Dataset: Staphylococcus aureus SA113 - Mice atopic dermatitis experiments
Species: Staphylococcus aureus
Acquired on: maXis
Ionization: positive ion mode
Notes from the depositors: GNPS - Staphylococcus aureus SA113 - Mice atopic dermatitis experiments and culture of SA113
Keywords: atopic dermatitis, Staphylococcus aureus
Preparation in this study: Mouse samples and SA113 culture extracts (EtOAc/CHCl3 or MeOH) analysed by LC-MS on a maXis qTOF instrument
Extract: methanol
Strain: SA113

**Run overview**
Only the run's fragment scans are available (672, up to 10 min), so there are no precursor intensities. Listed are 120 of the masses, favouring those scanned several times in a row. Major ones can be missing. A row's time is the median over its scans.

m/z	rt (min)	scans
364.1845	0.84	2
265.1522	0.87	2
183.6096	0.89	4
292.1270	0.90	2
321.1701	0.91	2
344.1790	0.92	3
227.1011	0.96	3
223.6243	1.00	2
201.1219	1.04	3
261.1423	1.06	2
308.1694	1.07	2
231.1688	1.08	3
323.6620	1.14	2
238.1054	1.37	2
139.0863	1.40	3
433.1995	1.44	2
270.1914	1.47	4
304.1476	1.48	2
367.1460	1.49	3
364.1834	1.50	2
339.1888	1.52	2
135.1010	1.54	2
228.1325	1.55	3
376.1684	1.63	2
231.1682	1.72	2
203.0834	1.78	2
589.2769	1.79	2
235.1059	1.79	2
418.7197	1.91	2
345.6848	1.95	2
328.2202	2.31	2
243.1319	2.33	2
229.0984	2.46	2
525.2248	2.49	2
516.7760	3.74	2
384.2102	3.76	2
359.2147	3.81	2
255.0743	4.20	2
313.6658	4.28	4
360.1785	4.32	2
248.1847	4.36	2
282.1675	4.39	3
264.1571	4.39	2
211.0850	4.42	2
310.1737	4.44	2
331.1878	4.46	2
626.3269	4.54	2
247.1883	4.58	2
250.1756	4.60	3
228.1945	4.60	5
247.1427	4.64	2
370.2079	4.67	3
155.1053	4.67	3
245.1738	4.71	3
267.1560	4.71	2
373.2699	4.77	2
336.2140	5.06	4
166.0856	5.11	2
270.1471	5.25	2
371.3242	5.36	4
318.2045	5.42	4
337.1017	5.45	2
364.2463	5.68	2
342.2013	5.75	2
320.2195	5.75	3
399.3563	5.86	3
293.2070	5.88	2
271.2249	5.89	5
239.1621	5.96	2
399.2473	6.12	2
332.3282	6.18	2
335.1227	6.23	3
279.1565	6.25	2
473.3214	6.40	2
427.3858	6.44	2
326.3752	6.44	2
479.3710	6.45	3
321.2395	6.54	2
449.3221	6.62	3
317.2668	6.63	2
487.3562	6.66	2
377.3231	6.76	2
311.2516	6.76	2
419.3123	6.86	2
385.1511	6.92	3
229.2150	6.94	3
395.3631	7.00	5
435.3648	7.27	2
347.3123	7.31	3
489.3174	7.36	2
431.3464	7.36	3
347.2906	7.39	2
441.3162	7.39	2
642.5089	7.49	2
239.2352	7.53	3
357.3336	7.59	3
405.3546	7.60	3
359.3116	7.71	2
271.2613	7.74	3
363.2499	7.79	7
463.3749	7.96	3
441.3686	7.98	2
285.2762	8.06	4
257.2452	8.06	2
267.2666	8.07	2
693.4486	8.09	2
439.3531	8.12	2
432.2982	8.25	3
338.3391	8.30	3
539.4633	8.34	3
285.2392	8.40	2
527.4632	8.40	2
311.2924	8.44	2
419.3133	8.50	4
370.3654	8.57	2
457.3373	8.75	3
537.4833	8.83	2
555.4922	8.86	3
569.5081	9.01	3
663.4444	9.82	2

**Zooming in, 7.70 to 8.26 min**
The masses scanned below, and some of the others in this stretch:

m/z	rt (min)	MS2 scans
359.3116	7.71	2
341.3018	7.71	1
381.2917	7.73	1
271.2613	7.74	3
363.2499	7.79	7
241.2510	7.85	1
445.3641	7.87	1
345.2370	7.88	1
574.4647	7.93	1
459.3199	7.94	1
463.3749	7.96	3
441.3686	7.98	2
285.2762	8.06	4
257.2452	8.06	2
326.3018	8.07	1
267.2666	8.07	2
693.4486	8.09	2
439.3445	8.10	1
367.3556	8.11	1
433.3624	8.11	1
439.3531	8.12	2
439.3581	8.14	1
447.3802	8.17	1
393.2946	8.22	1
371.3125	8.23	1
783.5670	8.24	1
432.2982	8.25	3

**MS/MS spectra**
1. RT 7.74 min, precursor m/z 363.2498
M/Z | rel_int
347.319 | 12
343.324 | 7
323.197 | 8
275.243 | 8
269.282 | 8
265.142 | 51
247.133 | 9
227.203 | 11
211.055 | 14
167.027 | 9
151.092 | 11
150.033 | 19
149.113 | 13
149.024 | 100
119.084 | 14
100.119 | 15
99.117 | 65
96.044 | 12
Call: Ion formula probably C22H35O4+. Class: Benzene and substituted derivatives.
Candidates for C22H34O4 [M+H]+, with the chance of each: 11% Diisoheptyl phthalate, CC(C)CCCCOC(=O)c1ccccc1C(=O)OCCCCC(C)C | 5% Diheptyl phthalate, CCCCCCCOC(=O)c1ccccc1C(=O)OCCCCCCC | 3% bis(3-ethylpentan-3-yl) benzene-1,2-dicarboxylate, CCC(CC)(CC)OC(=O)c1ccccc1C(=O)OC(CC)(CC)CC | 81% not listed
Peak assignments: 99.117 = C7H15+ | 119.084 = C9H11+ | 149.024 = C8H5O3+ | 247.133 = C15H19O3+ | 265.142 = C15H21O4+

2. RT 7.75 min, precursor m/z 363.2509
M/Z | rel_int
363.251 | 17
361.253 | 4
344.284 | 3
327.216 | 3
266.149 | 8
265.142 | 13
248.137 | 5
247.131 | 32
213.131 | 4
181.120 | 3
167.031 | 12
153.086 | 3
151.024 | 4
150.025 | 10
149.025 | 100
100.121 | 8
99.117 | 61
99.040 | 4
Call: Ion formula probably C22H35O4+. This scan alone may not settle the call.
Candidates for C22H34O4 [M+H]+, with the chance of each: 8% Diisoheptyl phthalate, CC(C)CCCCOC(=O)c1ccccc1C(=O)OCCCCC(C)C | 3% Diheptyl phthalate, CCCCCCCOC(=O)c1ccccc1C(=O)OCCCCCCC | 89% not listed
Peak assignments: 99.117 = C7H15+ | 149.025 = C8H5O3+ | 265.142 = C15H21O4+ | 363.251 = C22H35O4+ precursor

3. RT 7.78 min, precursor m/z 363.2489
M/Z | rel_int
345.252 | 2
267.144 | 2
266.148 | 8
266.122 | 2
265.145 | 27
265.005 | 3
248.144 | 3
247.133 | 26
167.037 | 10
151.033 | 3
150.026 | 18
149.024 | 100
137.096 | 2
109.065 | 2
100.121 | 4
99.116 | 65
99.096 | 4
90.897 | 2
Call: Likely formula C22H34O4 ([M+H]+, ion C22H35O4+). Class: Benzene and substituted derivatives.
Candidates for C22H34O4 [M+H]+, with the chance of each: 24% Diisoheptyl phthalate, CC(C)CCCCOC(=O)c1ccccc1C(=O)OCCCCC(C)C | 13% Diheptyl phthalate, CCCCCCCOC(=O)c1ccccc1C(=O)OCCCCCCC | 8% bis(4-methylhexyl) benzene-1,2-dicarboxylate, CCC(C)CCCOC(=O)c1ccccc1C(=O)OCCCC(C)CC | 6% bis(4,4-dimethylpentyl) benzene-1,2-dicarboxylate, CC(C)(C)CCCOC(=O)c1ccccc1C(=O)OCCCC(C)(C)C | 4% bis(2,4-dimethylpentan-3-yl) benzene-1,2-dicarboxylate, CC(C)C(OC(=O)c1ccccc1C(=O)OC(C(C)C)C(C)C)C(C)C | 45% not listed
Peak assignments: 99.116 = C7H15+ | 149.024 = C8H5O3+ | 247.133 = C15H19O3+ | 265.145 = C15H21O4+

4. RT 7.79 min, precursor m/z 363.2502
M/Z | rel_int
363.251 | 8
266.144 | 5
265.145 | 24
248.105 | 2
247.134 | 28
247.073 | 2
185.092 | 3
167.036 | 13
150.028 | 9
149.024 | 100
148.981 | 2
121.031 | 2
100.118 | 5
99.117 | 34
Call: Likely formula C22H34O4 ([M+H]+, ion C22H35O4+). Class: Benzene and substituted derivatives.
Candidates for C22H34O4 [M+H]+, with the chance of each: 24% Diisoheptyl phthalate, CC(C)CCCCOC(=O)c1ccccc1C(=O)OCCCCC(C)C | 13% Diheptyl phthalate, CCCCCCCOC(=O)c1ccccc1C(=O)OCCCCCCC | 8% bis(4-methylhexyl) benzene-1,2-dicarboxylate, CCC(C)CCCOC(=O)c1ccccc1C(=O)OCCCC(C)CC | 6% bis(4,4-dimethylpentyl) benzene-1,2-dicarboxylate, CC(C)(C)CCCOC(=O)c1ccccc1C(=O)OCCCC(C)(C)C | 4% bis(2,4-dimethylpentan-3-yl) benzene-1,2-dicarboxylate, CC(C)C(OC(=O)c1ccccc1C(=O)OC(C(C)C)C(C)C)C(C)C | 45% not listed
Peak assignments: 99.117 = C7H15+ | 149.024 = C8H5O3+ | 247.134 = C15H19O3+ | 265.145 = C15H21O4+ | 363.251 = C22H35O4+ precursor

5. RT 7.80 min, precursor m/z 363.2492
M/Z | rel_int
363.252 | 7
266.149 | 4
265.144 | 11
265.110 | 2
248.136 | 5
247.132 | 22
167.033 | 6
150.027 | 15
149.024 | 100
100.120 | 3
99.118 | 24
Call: Likely formula C22H34O4 ([M+H]+, ion C22H35O4+). Class: Benzene and substituted derivatives.
Candidates for C22H34O4 [M+H]+, with the chance of each: 24% Diisoheptyl phthalate, CC(C)CCCCOC(=O)c1ccccc1C(=O)OCCCCC(C)C | 13% Diheptyl phthalate, CCCCCCCOC(=O)c1ccccc1C(=O)OCCCCCCC | 8% bis(4-methylhexyl) benzene-1,2-dicarboxylate, CCC(C)CCCOC(=O)c1ccccc1C(=O)OCCCC(C)CC | 6% bis(4,4-dimethylpentyl) benzene-1,2-dicarboxylate, CC(C)(C)CCCOC(=O)c1ccccc1C(=O)OCCCC(C)(C)C | 4% bis(2,4-dimethylpentan-3-yl) benzene-1,2-dicarboxylate, CC(C)C(OC(=O)c1ccccc1C(=O)OC(C(C)C)C(C)C)C(C)C | 45% not listed
Peak assignments: 99.118 = C7H15+ | 149.024 = C8H5O3+ | 167.033 = C8H7O4+ | 247.132 = C15H19O3+ | 265.144 = C15H21O4+ | 363.252 = C22H35O4+ precursor

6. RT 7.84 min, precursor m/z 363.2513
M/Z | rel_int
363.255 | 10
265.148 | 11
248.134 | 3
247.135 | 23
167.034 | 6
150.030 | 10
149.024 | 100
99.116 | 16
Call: Likely formula C22H34O4 ([M+H]+, ion C22H35O4+). Class: Benzene and substituted derivatives.
Candidates for C22H34O4 [M+H]+, with the chance of each: 24% Diisoheptyl phthalate, CC(C)CCCCOC(=O)c1ccccc1C(=O)OCCCCC(C)C | 13% Diheptyl phthalate, CCCCCCCOC(=O)c1ccccc1C(=O)OCCCCCCC | 8% bis(4-methylhexyl) benzene-1,2-dicarboxylate, CCC(C)CCCOC(=O)c1ccccc1C(=O)OCCCC(C)CC | 6% bis(4,4-dimethylpentyl) benzene-1,2-dicarboxylate, CC(C)(C)CCCOC(=O)c1ccccc1C(=O)OCCCC(C)(C)C | 4% bis(2,4-dimethylpentan-3-yl) benzene-1,2-dicarboxylate, CC(C)C(OC(=O)c1ccccc1C(=O)OC(C(C)C)C(C)C)C(C)C | 45% not listed
Peak assignments: 99.116 = C7H15+ | 149.024 = C8H5O3+ | 167.034 = C8H7O4+ | 247.135 = C15H19O3+ | 363.255 = C22H35O4+ precursor

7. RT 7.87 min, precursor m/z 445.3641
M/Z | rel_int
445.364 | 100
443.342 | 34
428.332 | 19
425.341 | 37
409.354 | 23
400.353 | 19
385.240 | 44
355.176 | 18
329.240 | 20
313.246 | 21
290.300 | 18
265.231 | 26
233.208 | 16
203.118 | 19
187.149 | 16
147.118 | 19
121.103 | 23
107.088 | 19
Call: Ion formula probably C29H49O3+. Another ion of the same compound would help confirm this. Much of the strong signal is not assigned to this ion.

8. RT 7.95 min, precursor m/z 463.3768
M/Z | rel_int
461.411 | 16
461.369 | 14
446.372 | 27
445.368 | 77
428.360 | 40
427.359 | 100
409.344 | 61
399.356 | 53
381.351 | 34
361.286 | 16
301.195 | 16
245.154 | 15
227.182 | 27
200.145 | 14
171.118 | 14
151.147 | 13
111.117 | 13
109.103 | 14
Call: Ion formula probably C29H51O4+.
Peak assignments: 111.117 = C8H15+ | 151.147 = C11H19+ | 171.118 = C13H15+ | 227.182 = C17H23+ | 245.154 = C16H21O2+ | 381.351 = C28H45+ | 409.344 = C29H45O+ | 427.359 = C29H47O2+ | 445.368 = C29H49O3+

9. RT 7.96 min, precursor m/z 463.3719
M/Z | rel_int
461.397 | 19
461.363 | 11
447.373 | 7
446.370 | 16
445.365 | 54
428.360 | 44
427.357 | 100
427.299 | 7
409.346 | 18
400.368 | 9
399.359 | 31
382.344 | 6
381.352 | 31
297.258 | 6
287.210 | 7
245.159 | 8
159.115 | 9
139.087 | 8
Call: Likely formula C29H50O4 ([M+H]+, ion C29H51O4+).
Peak assignments: 381.352 = C28H45+ | 399.359 = C28H47O+ | 409.346 = C29H45O+ | 427.357 = C29H47O2+ | 445.365 = C29H49O3+

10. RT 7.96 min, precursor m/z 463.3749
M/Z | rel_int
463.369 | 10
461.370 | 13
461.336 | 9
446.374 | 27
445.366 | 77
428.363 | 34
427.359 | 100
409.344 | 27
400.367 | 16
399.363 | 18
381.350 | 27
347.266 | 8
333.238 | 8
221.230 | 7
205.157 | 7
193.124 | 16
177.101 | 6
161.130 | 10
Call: Ion formula probably C29H51O4+.
Peak assignments: 193.124 = C12H17O2+ | 381.350 = C28H45+ | 399.363 = C28H47O+ | 409.344 = C29H45O+ | 427.359 = C29H47O2+ | 445.366 = C29H49O3+

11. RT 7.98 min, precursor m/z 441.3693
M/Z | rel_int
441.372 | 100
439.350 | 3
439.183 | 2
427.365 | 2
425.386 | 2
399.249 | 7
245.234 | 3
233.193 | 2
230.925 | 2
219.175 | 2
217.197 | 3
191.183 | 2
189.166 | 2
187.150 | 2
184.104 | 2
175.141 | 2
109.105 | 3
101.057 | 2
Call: Ion formula probably C30H49O2+.

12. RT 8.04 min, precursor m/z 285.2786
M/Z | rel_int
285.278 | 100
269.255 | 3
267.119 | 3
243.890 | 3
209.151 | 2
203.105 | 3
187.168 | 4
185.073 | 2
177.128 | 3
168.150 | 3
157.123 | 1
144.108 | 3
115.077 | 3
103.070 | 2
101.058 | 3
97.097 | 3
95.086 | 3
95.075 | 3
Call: Ion formula C18H37O2+; adduct and structure open. This scan alone may not settle the call.

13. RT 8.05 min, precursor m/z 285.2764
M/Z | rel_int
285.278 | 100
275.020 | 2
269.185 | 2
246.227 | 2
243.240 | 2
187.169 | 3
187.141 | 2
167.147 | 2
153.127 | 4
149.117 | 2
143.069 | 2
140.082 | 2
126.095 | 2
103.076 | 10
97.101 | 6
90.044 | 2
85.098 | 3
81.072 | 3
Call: Likely formula C18H36O2 ([M+H]+, ion C18H37O2+).

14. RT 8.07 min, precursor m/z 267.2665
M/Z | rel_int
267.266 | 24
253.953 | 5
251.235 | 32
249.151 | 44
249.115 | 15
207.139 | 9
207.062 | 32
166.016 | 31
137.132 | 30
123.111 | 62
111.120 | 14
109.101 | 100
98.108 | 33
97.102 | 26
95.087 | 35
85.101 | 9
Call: Ion formula probably C18H35O+.
Peak assignments: 85.101 = C6H13+ | 95.087 = C7H11+ | 97.102 = C7H13+ | 109.101 = C8H13+ | 137.132 = C10H17+ | 251.235 = C17H31O+

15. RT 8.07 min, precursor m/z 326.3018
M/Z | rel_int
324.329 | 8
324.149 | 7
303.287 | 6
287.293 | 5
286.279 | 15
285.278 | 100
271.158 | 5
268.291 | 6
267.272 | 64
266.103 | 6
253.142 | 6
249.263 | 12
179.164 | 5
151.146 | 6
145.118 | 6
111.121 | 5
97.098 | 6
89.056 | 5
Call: Ion formula probably C20H40NO2+.
Peak assignments: 285.278 = C18H37O2+ | 287.293 = C18H39O2+

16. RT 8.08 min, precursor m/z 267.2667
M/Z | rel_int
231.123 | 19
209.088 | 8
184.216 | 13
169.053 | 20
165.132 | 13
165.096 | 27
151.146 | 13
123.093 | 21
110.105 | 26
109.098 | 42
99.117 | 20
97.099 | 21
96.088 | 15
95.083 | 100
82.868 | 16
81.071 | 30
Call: Ion formula probably C18H35O+. Much of the strong signal is not assigned to this ion.

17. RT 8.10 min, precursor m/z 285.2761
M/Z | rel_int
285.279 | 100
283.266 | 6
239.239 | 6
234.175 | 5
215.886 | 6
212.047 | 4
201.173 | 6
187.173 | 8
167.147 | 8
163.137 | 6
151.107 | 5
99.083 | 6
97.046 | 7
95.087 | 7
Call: Ion formula probably C18H37O2+. This scan alone may not settle the call.

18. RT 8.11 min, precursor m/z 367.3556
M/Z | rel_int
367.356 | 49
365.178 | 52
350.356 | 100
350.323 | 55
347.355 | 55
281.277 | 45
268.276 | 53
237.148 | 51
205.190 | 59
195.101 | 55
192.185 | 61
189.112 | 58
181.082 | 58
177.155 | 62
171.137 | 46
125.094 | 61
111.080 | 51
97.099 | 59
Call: Ion formula probably C24H47O2+. Much of the strong signal is not assigned to this ion.

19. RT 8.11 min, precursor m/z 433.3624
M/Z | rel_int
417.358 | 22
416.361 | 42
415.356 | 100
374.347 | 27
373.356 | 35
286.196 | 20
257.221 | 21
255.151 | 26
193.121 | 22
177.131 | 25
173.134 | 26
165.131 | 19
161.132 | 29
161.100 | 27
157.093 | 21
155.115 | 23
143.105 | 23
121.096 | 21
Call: Precursor loses H2O to 415.356. Low-mass fragments fit 121.096 C4H13N2O2+. No formula scored well. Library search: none.

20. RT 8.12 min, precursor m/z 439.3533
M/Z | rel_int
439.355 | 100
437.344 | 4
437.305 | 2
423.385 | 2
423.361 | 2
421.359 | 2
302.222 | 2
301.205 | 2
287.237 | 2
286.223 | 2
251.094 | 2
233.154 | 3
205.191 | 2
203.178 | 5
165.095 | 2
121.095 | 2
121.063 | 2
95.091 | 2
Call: Ion formula probably C30H47O2+.

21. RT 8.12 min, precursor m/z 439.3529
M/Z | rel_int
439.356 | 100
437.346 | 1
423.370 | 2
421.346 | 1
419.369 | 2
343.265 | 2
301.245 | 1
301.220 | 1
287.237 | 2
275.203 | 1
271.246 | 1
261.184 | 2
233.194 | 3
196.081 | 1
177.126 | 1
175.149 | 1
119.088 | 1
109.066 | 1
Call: Ion formula probably C30H47O2+.

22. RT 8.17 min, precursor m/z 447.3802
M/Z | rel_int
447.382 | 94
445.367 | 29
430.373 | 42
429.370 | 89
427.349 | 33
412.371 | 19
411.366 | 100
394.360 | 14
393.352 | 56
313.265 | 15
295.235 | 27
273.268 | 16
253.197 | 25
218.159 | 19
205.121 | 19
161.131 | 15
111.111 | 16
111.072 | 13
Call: Ion formula probably C29H51O3+.

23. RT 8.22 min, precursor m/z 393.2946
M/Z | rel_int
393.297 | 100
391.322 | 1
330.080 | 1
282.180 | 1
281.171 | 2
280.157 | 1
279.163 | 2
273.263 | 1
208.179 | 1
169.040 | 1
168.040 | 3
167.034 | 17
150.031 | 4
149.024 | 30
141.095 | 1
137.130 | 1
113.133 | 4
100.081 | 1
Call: Ion formula probably C22H42NaO4+. This scan alone may not settle the call.

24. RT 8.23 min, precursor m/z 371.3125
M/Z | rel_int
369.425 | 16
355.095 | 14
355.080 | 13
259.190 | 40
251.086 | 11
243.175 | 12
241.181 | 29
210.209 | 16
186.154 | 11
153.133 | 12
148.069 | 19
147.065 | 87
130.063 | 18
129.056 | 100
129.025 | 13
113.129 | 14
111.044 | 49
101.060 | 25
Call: [M+H]+ of C22H42O4; best candidate, uncertain: Di(2-ethylhexyl) adipate, CCCCC(CC)COC(=O)CCCCC(=O)OCC(CC)CCCC. Class: Fatty Acyls.
Candidates for C22H42O4 [M+H]+, with the chance of each: 67% Di(2-ethylhexyl) adipate, CCCCC(CC)COC(=O)CCCCC(=O)OCC(CC)CCCC | 5% bis(2,2,4-trimethylpentyl) hexanedioate, CC(C)CC(C)(C)COC(=O)CCCCC(=O)OCC(C)(C)CC(C)C | 4% Dioctyl adipate, CCCCCCCCOC(=O)CCCCC(=O)OCCCCCCCC | 24% not listed
Peak assignments: 101.060 = C5H9O2+ | 111.044 = C6H7O2+ | 129.056 = C6H9O3+ | 147.065 = C6H11O4+ | 241.181 = C14H25O3+ | 259.190 = C14H27O4+

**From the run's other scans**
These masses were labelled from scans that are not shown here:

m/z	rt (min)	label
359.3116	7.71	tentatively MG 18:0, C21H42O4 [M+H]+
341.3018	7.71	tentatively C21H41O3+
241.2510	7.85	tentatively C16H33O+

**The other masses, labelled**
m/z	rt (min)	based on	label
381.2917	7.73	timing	probably [M+Na]+ of the molecule that gives 359.3116 (tentatively MG 18:0)
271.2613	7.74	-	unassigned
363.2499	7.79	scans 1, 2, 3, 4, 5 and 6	probably C22H34O4 [M+H]+
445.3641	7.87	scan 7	tentatively C29H49O3+ (the spectrum may be mixed)
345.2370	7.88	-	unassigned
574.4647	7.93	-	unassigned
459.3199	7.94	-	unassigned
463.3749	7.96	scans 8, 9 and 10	probably C29H50O4 [M+H]+
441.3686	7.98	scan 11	tentatively C30H49O2+
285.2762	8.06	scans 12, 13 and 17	probably C18H36O2 [M+H]+
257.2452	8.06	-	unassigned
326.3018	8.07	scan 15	tentatively C20H40NO2+
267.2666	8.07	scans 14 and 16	tentatively C18H35O+
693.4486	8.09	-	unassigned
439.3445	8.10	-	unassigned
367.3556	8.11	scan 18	tentatively C24H47O2+ (the spectrum may be mixed)
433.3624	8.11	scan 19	unassigned
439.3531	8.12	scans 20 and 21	tentatively C30H47O2+
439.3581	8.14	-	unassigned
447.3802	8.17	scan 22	tentatively C29H51O3+
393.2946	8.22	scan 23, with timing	probably [M+Na]+ of the molecule that gives 371.3125 (tentatively Di(2-ethylhexyl) adipate), usually a lab contaminant
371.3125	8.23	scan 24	tentatively Di(2-ethylhexyl) adipate, C22H42O4 [M+H]+, usually a lab contaminant
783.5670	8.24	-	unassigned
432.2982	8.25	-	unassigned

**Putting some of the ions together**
- At 7.71 min, 2 masses probably come from one molecule, tentatively MG 18:0 (C21H42O4): 359.3116 [M+H]+ and 381.2917 [M+Na]+.
- At 8.23 min, 2 masses probably come from one molecule, tentatively Di(2-ethylhexyl) adipate (C22H42O4), usually a lab contaminant: 371.3125 [M+H]+ and 393.2946 [M+Na]+.